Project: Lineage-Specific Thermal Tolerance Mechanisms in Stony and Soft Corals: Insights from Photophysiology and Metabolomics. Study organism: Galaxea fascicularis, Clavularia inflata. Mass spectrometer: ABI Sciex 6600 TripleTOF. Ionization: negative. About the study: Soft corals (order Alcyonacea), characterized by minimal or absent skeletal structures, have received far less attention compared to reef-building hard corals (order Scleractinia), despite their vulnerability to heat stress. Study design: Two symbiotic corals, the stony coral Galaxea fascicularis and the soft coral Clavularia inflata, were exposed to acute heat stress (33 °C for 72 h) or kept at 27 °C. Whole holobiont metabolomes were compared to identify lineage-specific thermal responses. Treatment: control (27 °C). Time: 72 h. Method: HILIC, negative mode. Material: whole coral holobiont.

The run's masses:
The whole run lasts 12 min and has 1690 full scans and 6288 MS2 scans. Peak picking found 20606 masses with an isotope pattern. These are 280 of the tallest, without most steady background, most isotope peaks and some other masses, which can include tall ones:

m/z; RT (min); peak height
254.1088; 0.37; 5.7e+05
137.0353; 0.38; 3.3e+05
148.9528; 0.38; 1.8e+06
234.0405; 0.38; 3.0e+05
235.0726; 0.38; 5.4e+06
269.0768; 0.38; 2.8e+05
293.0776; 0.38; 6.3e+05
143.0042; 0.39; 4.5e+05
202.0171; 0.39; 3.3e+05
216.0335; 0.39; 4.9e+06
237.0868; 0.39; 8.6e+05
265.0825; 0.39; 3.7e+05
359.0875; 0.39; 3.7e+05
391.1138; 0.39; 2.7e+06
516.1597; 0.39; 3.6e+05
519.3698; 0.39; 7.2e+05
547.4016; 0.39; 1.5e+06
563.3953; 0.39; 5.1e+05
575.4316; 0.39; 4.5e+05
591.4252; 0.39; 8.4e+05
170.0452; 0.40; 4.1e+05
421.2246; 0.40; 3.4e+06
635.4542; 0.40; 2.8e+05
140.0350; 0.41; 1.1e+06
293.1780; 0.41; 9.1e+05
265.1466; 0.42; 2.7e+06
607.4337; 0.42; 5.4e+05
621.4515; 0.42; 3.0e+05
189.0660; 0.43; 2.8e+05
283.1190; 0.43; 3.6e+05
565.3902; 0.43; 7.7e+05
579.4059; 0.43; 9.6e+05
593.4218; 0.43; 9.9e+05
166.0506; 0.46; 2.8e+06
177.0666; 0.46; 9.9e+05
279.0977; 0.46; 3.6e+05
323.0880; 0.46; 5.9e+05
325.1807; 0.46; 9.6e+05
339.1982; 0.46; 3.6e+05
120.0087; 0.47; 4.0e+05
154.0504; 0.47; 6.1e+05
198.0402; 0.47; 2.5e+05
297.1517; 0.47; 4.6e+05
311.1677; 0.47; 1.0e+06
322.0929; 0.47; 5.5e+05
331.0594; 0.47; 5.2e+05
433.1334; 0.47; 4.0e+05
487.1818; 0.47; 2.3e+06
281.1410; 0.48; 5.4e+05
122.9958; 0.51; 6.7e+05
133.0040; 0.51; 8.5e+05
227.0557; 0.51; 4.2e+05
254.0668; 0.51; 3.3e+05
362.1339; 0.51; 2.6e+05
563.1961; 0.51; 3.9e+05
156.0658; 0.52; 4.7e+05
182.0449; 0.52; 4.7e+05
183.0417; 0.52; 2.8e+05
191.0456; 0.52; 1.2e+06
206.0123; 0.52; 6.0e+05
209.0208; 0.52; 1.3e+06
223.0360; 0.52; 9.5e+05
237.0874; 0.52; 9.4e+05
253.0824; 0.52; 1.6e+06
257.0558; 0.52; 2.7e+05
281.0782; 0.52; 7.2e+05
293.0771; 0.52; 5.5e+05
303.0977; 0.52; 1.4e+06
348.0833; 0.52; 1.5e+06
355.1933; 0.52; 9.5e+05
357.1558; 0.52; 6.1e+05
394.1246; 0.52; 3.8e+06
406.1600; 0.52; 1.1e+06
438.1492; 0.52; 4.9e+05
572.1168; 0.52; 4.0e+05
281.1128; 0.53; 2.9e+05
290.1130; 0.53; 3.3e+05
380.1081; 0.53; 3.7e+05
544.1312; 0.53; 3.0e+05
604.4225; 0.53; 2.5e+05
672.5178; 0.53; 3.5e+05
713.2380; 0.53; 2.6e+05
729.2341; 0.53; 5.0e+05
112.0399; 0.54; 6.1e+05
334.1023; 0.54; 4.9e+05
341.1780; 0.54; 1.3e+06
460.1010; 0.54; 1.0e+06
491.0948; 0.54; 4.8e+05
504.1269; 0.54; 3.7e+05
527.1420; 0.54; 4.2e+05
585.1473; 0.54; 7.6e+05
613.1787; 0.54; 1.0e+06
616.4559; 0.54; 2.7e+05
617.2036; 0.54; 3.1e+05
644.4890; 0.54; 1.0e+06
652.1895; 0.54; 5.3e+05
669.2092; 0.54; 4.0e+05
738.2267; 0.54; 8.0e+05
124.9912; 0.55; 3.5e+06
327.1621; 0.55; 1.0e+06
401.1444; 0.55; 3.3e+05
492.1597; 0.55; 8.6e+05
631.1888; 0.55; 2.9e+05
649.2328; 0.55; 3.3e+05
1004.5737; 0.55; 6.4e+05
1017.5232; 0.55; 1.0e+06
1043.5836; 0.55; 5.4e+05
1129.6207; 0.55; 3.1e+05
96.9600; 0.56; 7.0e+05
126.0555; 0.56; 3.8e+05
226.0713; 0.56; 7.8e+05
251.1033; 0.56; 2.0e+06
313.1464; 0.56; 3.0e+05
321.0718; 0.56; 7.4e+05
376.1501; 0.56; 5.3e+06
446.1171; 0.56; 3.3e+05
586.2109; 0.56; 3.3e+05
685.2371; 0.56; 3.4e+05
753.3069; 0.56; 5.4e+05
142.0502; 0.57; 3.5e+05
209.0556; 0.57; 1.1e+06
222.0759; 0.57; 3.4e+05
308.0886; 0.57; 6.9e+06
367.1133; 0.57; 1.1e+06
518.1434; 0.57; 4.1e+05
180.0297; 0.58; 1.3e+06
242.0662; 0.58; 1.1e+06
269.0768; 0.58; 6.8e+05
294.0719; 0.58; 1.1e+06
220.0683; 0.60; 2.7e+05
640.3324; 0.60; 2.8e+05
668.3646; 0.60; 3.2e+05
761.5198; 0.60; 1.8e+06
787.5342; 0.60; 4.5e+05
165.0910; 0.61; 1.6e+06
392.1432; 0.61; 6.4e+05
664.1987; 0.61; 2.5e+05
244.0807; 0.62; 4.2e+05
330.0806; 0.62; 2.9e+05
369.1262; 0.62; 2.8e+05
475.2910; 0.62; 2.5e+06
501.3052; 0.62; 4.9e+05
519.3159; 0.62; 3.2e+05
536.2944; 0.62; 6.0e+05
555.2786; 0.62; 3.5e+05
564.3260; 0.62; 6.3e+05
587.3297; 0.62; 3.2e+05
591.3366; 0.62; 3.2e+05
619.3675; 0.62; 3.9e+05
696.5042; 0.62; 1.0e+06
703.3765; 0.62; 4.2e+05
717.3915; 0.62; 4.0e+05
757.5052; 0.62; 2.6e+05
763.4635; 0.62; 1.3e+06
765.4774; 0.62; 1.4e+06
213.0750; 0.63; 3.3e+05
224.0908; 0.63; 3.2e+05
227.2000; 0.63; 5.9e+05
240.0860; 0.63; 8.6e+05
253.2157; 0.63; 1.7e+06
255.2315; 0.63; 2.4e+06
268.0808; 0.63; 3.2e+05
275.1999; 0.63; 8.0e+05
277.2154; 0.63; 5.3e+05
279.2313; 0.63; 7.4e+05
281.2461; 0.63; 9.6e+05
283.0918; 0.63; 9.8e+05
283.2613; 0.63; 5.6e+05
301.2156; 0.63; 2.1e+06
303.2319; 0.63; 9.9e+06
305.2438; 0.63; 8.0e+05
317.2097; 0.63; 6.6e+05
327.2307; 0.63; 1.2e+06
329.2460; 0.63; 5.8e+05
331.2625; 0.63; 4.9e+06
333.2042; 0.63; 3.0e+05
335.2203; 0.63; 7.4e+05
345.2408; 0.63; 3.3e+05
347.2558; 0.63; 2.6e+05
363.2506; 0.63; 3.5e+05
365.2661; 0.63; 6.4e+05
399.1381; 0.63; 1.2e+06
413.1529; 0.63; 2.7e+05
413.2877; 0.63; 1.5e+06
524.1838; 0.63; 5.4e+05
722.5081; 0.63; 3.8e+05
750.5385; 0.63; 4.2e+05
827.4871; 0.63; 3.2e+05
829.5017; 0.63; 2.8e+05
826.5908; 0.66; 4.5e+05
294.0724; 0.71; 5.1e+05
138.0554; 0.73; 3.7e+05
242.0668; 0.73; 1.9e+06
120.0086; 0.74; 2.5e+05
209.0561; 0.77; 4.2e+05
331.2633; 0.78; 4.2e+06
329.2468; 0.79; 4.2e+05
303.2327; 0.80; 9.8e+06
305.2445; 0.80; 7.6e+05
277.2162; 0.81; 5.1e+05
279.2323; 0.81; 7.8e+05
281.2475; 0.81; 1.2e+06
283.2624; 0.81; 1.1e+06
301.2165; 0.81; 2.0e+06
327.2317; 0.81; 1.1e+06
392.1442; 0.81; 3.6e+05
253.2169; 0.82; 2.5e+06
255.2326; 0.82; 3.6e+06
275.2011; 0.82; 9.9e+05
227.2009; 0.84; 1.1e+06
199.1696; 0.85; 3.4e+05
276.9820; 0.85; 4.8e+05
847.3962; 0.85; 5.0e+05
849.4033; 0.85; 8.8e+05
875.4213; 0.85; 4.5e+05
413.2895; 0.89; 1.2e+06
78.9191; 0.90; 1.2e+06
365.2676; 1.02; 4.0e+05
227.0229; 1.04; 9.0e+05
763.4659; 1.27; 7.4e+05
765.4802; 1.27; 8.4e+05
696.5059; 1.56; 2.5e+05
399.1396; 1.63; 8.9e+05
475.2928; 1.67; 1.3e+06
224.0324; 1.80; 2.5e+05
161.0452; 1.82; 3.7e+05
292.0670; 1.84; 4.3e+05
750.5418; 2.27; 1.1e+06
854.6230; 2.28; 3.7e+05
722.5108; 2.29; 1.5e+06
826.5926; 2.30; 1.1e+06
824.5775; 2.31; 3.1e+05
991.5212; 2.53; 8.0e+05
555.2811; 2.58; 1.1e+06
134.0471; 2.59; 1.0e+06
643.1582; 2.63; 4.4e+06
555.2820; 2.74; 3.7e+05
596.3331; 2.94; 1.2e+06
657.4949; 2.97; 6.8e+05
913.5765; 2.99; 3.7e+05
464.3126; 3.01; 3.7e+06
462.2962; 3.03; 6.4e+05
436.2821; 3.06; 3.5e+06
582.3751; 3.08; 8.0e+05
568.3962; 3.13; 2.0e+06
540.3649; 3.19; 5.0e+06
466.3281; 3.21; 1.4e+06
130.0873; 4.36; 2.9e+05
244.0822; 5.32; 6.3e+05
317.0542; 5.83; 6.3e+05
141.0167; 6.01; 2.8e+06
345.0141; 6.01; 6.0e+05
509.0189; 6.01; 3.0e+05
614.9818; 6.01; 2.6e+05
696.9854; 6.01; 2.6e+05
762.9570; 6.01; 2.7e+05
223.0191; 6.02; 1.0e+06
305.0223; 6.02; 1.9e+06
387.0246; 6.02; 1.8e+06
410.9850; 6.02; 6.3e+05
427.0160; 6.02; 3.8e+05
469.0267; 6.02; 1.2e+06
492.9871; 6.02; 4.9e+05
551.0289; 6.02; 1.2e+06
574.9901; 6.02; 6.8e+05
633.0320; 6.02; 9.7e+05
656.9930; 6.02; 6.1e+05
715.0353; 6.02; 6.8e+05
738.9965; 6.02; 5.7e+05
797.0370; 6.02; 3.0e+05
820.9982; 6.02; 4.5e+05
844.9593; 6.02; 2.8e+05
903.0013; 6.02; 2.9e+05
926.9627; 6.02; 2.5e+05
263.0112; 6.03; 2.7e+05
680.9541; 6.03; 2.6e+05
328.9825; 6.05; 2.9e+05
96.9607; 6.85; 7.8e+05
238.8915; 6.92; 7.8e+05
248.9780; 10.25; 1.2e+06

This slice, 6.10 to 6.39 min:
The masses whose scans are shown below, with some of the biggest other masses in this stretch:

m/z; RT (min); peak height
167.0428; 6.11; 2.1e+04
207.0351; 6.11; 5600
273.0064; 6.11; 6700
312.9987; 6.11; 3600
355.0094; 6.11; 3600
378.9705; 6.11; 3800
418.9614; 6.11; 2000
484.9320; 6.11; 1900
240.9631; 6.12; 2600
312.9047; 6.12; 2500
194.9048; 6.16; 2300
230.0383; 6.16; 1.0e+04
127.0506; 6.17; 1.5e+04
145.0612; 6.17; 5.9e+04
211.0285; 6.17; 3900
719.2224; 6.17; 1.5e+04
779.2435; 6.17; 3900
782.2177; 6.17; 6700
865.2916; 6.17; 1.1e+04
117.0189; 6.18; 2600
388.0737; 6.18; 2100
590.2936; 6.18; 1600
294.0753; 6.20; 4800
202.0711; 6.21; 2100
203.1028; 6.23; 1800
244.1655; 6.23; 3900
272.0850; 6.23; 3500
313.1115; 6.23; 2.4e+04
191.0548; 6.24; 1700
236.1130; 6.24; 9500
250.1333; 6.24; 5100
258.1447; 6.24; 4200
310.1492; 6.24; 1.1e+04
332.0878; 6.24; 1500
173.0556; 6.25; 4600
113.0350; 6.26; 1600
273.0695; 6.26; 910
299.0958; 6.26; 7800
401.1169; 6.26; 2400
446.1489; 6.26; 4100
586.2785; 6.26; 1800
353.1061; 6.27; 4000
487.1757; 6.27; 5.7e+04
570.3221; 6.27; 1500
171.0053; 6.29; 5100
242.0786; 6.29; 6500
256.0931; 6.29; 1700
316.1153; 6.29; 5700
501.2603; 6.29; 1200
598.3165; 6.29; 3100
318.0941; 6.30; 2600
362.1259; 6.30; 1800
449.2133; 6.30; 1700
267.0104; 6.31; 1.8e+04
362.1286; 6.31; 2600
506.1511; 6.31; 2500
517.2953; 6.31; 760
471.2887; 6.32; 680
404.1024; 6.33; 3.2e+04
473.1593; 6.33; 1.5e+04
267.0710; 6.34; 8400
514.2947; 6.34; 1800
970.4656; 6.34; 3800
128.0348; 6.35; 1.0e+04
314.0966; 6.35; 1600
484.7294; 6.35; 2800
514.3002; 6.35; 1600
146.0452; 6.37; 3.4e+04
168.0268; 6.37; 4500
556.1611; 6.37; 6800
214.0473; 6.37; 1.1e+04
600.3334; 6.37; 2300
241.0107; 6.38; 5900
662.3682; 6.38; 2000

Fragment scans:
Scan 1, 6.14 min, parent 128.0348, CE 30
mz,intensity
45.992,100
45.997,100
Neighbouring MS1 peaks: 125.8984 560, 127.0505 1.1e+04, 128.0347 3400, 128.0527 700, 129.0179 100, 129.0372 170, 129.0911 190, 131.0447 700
Ion formula C5H6NO3-; adduct and structure open. A better scan would help confirm this.

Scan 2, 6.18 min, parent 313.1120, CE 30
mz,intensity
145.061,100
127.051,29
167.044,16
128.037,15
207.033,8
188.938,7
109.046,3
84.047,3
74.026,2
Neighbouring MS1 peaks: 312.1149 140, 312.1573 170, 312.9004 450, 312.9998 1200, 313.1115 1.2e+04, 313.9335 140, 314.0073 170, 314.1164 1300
Tentative composition C12H17N4O6-.
Assigned peaks: 145.061 C5H9N2O3-; 127.051 C5H7N2O2-

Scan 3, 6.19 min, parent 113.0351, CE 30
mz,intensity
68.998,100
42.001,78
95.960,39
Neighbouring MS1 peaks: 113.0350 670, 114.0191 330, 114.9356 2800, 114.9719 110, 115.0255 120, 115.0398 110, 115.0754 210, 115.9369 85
Tentative composition C4H5N2O2-. Some main peaks are unassigned, so the spectrum may be mixed.

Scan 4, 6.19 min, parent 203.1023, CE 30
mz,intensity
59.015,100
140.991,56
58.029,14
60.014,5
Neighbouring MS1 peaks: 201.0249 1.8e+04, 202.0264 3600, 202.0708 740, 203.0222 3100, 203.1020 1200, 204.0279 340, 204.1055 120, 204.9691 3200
Tentative composition C8H15N2O4-. The spectrum may be mixed.
Assigned peaks: 59.015 C2H3O2-; 58.029 C2H4NO-

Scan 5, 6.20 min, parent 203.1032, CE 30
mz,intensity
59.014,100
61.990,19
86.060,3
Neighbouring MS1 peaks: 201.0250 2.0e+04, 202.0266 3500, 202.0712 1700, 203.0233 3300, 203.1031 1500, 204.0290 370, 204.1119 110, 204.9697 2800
Tentative composition C8H15N2O4-. The spectrum may be mixed.
Assigned peaks: 59.014 C2H3O2-

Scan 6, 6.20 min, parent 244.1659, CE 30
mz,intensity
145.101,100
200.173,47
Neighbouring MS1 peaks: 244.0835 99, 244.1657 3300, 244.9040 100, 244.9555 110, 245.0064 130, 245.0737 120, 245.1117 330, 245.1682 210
Ion formula C11H22N3O3-; adduct and structure open. A better scan would help confirm this. Some main peaks are unassigned, so the spectrum may be mixed.

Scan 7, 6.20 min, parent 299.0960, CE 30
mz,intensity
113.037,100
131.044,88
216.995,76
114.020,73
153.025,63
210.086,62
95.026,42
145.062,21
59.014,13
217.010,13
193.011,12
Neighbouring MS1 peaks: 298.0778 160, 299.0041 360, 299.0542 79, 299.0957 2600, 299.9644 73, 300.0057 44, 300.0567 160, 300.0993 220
By mass alone: 114.020 C4H4NO3-, 59.014 C2H3O2-. Formula: undetermined. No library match.

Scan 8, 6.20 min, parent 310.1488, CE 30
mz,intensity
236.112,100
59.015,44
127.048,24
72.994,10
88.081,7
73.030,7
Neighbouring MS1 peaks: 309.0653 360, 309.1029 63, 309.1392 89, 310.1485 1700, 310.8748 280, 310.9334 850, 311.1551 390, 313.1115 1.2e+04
Ranked ion formulas (unconfirmed): C16H24NO3S- 0.55. The first would be C16H25NO3S as [M-H]-. Under C16H24NO3S-: peaks explained: 236.112 C13H18NOS-, 73.030 C3H5O2-, 72.994 C2HO3-, 59.015 C2H3O2-. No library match.

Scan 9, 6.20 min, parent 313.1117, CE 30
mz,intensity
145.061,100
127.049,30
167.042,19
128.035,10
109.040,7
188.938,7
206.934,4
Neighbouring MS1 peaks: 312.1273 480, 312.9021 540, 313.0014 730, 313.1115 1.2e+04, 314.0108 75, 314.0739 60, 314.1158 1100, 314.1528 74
Tentative composition C12H17N4O6-.
Assigned peaks: 145.061 C5H9N2O3-; 128.035 C5H6NO3-; 109.040 C5H5N2O-

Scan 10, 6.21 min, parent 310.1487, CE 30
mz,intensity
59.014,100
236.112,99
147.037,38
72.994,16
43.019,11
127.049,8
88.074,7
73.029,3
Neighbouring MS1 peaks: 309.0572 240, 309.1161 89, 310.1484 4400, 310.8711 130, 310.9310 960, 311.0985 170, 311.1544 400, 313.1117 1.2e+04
By mass alone: 72.994 C2HO3-, 59.014 C2H3O2-, 43.019 C2H3O-. Ranked ion formulas (unconfirmed): C16H24NO3S- 0.31. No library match.

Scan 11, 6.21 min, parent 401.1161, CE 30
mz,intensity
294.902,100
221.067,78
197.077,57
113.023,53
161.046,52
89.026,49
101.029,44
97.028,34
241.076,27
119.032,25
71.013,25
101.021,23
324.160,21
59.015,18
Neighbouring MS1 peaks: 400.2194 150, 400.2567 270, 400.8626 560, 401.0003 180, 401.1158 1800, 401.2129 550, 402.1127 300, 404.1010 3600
By mass alone: 71.013 C3H3O2-, 59.015 C2H3O2-. Formula: undetermined. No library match.

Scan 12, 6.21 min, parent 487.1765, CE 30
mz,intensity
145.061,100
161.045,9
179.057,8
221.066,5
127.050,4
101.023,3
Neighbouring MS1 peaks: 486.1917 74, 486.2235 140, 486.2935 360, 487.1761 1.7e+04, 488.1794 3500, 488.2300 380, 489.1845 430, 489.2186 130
Ranked ion formulas (unconfirmed): C17H31N2O14- 0.19. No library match.

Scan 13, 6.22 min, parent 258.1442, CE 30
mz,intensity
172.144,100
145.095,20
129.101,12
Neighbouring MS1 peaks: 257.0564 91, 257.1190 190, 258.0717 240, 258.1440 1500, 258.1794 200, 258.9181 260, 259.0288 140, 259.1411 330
C11H20N3O4-; most likely C11H21N3O4 as [M-H]-. No structure assigned.
Assigned peaks: 172.144 C8H18N3O- loss of C3H2O3; 129.101 C6H13N2O-
Candidates for C11H21N3O4 [M-H]-, with the chance of each: 0.10 CC(=O)NC(C)C(=O)NC(CCCCN)C(=O)O (in silico); 0.90 other

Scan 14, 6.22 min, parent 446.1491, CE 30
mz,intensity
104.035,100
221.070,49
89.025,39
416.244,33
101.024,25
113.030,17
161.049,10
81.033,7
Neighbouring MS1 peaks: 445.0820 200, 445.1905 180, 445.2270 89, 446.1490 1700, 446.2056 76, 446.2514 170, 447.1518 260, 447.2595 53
By mass alone: 104.035 C3H6NO3-. Ranked ion formulas (unconfirmed): C19H28NO9S- 0.42. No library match.

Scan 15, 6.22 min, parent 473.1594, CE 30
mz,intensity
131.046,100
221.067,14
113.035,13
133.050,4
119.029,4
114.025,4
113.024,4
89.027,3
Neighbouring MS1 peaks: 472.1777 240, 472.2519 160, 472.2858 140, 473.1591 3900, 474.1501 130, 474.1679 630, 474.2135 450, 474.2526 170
Ranked ion formulas (unconfirmed): C20H29N2O9S- 0.09. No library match.

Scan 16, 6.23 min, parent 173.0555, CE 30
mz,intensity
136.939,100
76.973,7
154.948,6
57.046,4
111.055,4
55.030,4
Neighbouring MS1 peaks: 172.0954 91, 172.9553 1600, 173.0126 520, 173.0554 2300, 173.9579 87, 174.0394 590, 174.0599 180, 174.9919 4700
Tentative composition C6H9N2O4-. This ion alone may not settle the call. Some main peaks are unassigned, so the spectrum may be mixed.

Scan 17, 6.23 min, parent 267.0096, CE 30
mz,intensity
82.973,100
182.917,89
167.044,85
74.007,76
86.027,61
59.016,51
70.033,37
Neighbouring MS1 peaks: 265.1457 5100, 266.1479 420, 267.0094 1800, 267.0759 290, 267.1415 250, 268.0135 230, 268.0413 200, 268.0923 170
Ion formula C7H11N2O5S2-; adduct and structure open. A better scan would help confirm this. Some main peaks are unassigned, so the spectrum may be mixed.

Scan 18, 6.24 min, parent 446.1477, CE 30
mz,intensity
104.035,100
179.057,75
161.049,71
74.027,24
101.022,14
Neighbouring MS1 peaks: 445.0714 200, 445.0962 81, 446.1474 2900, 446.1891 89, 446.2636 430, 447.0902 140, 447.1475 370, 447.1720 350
Ranked ion formulas (unconfirmed): C21H25N3O6P- 0.26. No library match.

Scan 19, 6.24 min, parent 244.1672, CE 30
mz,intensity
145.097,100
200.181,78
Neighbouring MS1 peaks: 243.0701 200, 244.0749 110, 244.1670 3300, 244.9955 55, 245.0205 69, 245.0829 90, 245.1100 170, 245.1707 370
C11H22N3O3-; most likely C11H23N3O3 as [M-H]-. No structure assigned.
Assigned peaks: 145.097 C6H13N2O2- loss of C5H9NO
Candidates for C11H23N3O3 [M-H]-, with the chance of each: 0.10 Valyllysine, CC(C)C(N)C(=O)NC(CCCCN)C(=O)O; 0.03 CNCCCC(=O)NC(CCCCN)C(=O)O (in silico); 0.87 other

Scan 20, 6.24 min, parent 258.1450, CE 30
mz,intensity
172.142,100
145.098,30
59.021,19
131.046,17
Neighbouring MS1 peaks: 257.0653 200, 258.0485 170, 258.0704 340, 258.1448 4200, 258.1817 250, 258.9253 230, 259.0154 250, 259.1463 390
C11H20N3O4-; most likely C11H21N3O4 as [M-H]-. No structure assigned.

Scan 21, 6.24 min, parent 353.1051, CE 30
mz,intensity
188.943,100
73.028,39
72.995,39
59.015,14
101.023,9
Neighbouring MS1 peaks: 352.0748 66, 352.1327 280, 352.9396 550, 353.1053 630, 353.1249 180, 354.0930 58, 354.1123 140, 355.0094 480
By mass alone: 73.028 C3H5O2-, 59.015 C2H3O2-. Formula: undetermined. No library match. The spectrum may be mixed.

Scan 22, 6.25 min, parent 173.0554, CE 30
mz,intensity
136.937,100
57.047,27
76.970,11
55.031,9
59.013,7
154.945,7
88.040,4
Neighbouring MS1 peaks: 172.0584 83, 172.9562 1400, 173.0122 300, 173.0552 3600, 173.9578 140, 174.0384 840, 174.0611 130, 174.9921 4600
Tentative composition C6H9N2O4-. This ion alone may not settle the call. Some main peaks are unassigned, so the spectrum may be mixed.

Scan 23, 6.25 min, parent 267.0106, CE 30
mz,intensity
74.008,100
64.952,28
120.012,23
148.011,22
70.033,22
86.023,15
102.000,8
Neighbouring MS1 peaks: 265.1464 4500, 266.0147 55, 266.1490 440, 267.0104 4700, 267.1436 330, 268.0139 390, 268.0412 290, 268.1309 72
C7H11N2O5S2-; most likely C7H12N2O5S2 as [M-H]-. No structure assigned. Class: Carboxylic acids and derivatives.
Assigned peaks: 120.012 C3H6NO2S-; 86.023 C3H4NO2-; 74.008 C2H4NS-; 64.952 HS2-
Candidates for C7H12N2O5S2 [M-H]-, with the chance of each: 0.17 NC(CSSCC(NC=O)C(=O)O)C(=O)O (in silico); 0.05 NC(CSSCC(N)(C=O)C(=O)O)C(=O)O; 0.04 NC(CSSC(C=O)C(N)C(=O)O)C(=O)O; 0.74 other

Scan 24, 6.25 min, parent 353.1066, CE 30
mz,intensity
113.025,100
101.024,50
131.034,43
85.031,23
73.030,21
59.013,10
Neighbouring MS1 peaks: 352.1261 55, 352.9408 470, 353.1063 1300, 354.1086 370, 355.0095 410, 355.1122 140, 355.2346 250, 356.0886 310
Ranked ion formulas (unconfirmed): C13H21O11- 0.69; C17H21O6S- 0.13. The first would be C13H22O11 as [M-H]-. Under C13H21O11-: assigned product ions: 131.034 C5H7O4-, 113.025 C5H5O3-, 101.024 C4H5O3-, 85.031 C4H5O2-, 73.030 C3H5O2-, 59.013 C2H3O2-. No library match.

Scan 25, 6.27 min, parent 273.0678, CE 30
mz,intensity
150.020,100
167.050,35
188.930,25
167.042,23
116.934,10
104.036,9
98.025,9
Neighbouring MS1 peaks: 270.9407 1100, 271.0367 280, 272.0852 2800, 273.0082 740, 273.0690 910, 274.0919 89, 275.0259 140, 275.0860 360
Ranked ion formulas (unconfirmed): C7H18N2O5PS- 0.09. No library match. The spectrum may be mixed.

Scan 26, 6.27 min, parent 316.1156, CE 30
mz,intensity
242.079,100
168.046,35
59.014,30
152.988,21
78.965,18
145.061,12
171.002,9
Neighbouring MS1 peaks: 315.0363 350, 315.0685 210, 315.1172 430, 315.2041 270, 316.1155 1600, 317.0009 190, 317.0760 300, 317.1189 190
C8H20NO6P, seen as [M+CH3COO]-; assigned to Glycero-3-phosphocholine, C[N+](C)(C)CCOP(=O)([O-])OCC(O)CO. Class: Glycerophospholipids.
Assigned peaks: 242.079 C7H17NO6P- (*[N+](C)(C)CCOP(=O)([O-])OCC(O)CO); 59.014 C2H3O2-
Candidates for C8H20NO6P [M+CH3COO]-, with the chance of each: 0.93 Glycero-3-phosphocholine, C[N+](C)(C)CCOP(=O)([O-])OCC(O)CO; 0.07 other

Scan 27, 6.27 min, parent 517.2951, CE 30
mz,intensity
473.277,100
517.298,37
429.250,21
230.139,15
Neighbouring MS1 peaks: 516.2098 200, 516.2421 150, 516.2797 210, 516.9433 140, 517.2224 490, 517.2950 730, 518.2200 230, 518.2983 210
C22H41N6O8-; most likely C11H21N3O4 as [2M-H]-. No structure assigned. This ion alone may not settle the call. The spectrum may be mixed.
Assigned peaks: 517.298 C22H41N6O8- precursor; 473.277 C20H37N6O7- loss of C2H4O; 429.250 C18H33N6O6- loss of C4H8O2

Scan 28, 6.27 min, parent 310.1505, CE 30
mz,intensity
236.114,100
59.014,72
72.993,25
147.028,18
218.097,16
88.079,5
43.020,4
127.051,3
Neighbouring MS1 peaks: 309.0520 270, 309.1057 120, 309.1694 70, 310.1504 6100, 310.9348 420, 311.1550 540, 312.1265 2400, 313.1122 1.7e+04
Ranked ion formulas (unconfirmed): C12H24NO8- 0.83. Under C12H24NO8-: peaks explained: 236.114 C9H18NO6-, 147.028 C5H7O5-, 72.993 C2HO3-, 59.014 C2H3O2-. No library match.

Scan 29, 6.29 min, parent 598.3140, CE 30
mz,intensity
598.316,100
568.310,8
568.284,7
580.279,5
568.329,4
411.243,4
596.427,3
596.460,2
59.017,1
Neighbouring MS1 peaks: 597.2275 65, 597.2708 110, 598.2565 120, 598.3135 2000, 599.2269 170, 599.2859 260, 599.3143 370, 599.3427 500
Ranked ion formulas (unconfirmed): C37H44NO6- 0.34. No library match.

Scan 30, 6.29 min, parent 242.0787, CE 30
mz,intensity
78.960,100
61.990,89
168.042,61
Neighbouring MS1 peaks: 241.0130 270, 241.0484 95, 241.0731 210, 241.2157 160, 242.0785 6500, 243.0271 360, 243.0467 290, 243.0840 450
Comes out with scan 26, whose fragments include this mass, so it may be a piece broken off in the ion source. Going by this scan only: Ion formula C7H17NO6P-; adduct and structure open. Class: Organic phosphoric acids and derivatives.
Assigned peaks: 168.042 C4H11NO4P- loss of C3H6O2; 78.960 O3P-

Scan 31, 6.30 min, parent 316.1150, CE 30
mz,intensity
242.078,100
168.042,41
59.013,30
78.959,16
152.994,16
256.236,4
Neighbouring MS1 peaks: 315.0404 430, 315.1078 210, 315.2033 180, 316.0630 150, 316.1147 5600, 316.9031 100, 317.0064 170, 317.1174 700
C8H20NO6P, seen as [M+CH3COO]-; assigned to Glycero-3-phosphocholine, C[N+](C)(C)CCOP(=O)([O-])OCC(O)CO. Class: Glycerophospholipids.
Assigned peaks: 242.078 C7H17NO6P- (*[N+](C)(C)CCOP(=O)([O-])OCC(O)CO); 168.042 C4H11NO4P-; 152.994 C3H6O5P- glycerophosphate minus water; 78.959 O3P- metaphosphate; 59.013 C2H3O2-
Candidates for C8H20NO6P [M+CH3COO]-, with the chance of each: 0.99 Glycero-3-phosphocholine, C[N+](C)(C)CCOP(=O)([O-])OCC(O)CO; 0.01 other

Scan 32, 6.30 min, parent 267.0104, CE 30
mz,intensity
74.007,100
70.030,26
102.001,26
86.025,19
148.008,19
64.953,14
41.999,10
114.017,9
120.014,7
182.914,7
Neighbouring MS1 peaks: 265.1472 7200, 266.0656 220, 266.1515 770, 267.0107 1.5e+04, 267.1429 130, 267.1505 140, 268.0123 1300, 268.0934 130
C7H11N2O5S2-; most likely C7H12N2O5S2 as [M-H]-. No structure assigned. Class: Carboxylic acids and derivatives.
Assigned peaks: 148.008 C4H6NO3S-; 120.014 C3H6NO2S-; 102.001 C3H4NOS-; 86.025 C3H4NO2-; 74.007 C2H4NS-; 70.030 C3H4NO-; 64.953 HS2-; 41.999 CNO-
Candidates for C7H12N2O5S2 [M-H]-, with the chance of each: 0.14 NC(CSSCC(NC=O)C(=O)O)C(=O)O (in silico); 0.05 NC(CSSCC(N)(C=O)C(=O)O)C(=O)O; 0.04 NC(CSSC(C=O)C(N)C(=O)O)C(=O)O; 0.77 other

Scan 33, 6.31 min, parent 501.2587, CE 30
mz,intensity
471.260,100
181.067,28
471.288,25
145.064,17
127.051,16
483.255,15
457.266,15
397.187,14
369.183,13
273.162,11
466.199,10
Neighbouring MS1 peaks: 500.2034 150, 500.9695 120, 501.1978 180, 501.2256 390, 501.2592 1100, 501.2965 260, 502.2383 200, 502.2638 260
Ranked ion formulas (unconfirmed): C27H37N2O7- 0.10. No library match. The spectrum may be mixed.

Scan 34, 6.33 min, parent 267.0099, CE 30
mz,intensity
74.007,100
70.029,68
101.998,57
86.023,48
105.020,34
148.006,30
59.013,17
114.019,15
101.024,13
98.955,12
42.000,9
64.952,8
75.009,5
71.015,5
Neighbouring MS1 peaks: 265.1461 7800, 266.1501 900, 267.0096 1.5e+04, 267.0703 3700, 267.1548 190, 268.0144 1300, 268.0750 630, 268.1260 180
C7H11N2O5S2-; most likely C7H12N2O5S2 as [M-H]-. No structure assigned. Class: Carboxylic acids and derivatives.
Assigned peaks: 148.006 C4H6NO3S-; 114.019 C4H4NO3-; 105.020 C3H5O4-; 101.024 C4H5O3-; 86.023 C3H4NO2-; 74.007 C2H4NS-; 71.015 C3H3O2-; 70.029 C3H4NO-; 64.952 HS2-; 59.013 C2H3O2-; 42.000 CNO-
Candidates for C7H12N2O5S2 [M-H]-, with the chance of each: 0.17 NC(CSSCC(NC=O)C(=O)O)C(=O)O (in silico); 0.05 NC(CSSCC(N)(C=O)C(=O)O)C(=O)O; 0.04 NC(CSSC(C=O)C(N)C(=O)O)C(=O)O; 0.74 other

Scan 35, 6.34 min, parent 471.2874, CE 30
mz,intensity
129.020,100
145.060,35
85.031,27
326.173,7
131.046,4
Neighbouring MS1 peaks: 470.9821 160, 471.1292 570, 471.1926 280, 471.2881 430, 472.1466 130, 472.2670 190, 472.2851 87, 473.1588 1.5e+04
By mass alone: 145.060 C5H9N2O3-, 85.031 C4H5O2-. Ranked ion formulas (unconfirmed): C27H39N2O5- 0.11. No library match. The spectrum may be mixed.

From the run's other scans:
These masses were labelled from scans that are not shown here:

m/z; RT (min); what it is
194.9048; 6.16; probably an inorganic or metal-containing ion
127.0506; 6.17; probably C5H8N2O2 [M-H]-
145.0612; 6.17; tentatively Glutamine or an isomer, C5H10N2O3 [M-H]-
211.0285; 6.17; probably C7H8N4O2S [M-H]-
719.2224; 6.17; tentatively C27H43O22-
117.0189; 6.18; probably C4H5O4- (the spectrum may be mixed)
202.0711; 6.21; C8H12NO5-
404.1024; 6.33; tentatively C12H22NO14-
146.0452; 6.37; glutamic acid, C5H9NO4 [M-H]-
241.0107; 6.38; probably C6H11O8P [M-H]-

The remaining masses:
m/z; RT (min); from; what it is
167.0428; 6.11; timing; probably [M+Na-2H]- of the molecule that gives 145.0612 (tentatively Glutamine or an isomer)
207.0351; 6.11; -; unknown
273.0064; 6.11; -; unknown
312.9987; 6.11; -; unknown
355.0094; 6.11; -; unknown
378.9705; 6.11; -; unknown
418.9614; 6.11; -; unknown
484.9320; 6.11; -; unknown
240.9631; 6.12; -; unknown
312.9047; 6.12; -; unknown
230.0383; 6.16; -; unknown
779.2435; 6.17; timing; probably [M+CH3COO]- of the molecule that gives 719.2224 (tentatively C27H44O22)
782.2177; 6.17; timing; probably [M+NO3]- of the molecule that gives 719.2224 (tentatively C27H44O22)
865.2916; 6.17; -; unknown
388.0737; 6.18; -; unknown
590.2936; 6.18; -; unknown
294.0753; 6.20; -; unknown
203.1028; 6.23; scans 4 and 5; tentatively C8H15N2O4- (the spectrum may be mixed)
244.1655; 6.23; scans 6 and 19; probably C11H23N3O3 [M-H]-
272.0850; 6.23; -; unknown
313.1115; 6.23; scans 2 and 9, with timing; tentatively C12H17N4O6-, though it may just be [2M+Na-2H]- of the molecule that gives 145.0612 (tentatively Glutamine or an isomer)
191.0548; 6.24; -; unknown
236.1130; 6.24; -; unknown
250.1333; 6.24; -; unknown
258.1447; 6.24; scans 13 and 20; probably C11H21N3O4 [M-H]-
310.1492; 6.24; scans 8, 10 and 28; unknown
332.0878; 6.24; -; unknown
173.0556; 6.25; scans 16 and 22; tentatively C6H9N2O4- (the spectrum may be mixed)
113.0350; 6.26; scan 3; tentatively C4H5N2O2- (the spectrum may be mixed)
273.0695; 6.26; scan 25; unknown
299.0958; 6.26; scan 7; unknown
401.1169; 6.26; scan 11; unknown
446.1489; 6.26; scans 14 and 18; unknown
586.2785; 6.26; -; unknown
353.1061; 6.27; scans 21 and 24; unknown
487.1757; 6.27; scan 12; unknown
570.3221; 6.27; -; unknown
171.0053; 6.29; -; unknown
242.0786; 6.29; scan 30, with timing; C7H17NO6P-, probably an in-source fragment of the molecule that gives 316.1153 (Glycero-3-phosphocholine)
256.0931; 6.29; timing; probably [M-H]- of the molecule that gives 316.1153 (Glycero-3-phosphocholine)
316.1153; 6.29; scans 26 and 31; Glycero-3-phosphocholine, C8H20NO6P [M+CH3COO]-
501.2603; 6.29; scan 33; unknown
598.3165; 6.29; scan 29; unknown
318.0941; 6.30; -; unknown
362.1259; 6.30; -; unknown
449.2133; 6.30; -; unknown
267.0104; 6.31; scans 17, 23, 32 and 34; probably C7H12N2O5S2 [M-H]-
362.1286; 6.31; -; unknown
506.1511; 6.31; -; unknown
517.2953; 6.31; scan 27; probably C11H21N3O4 [2M-H]- (the spectrum may be mixed)
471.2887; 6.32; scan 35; unknown
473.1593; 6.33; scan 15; unknown
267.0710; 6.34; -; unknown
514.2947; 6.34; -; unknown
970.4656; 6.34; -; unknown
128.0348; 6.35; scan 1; probably C5H6NO3-
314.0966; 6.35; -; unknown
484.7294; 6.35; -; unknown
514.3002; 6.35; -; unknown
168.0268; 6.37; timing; probably [M+Na-2H]- of the molecule that gives 146.0452 (glutamic acid)
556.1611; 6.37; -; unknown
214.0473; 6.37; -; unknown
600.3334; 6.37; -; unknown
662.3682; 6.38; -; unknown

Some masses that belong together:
- At 6.17 min, 2 masses probably come from one molecule, tentatively Glutamine or an isomer (C5H10N2O3): 145.0612 [M-H]- and 167.0428 [M+Na-2H]-.
- At 6.17 min, 3 masses probably come from one molecule, C27H44O22: 719.2224 [M-H]-, 779.2435 [M+CH3COO]- and 782.2177 [M+NO3]-.
- At 6.29 min, 3 masses probably come from one molecule, Glycero-3-phosphocholine (C8H20NO6P): 316.1153 [M+CH3COO]-, 256.0931 [M-H]- and 242.0786 fragment.
- At 6.37 min, 2 masses probably come from one molecule, glutamic acid (C5H9NO4): 146.0452 [M-H]- and 168.0268 [M+Na-2H]-.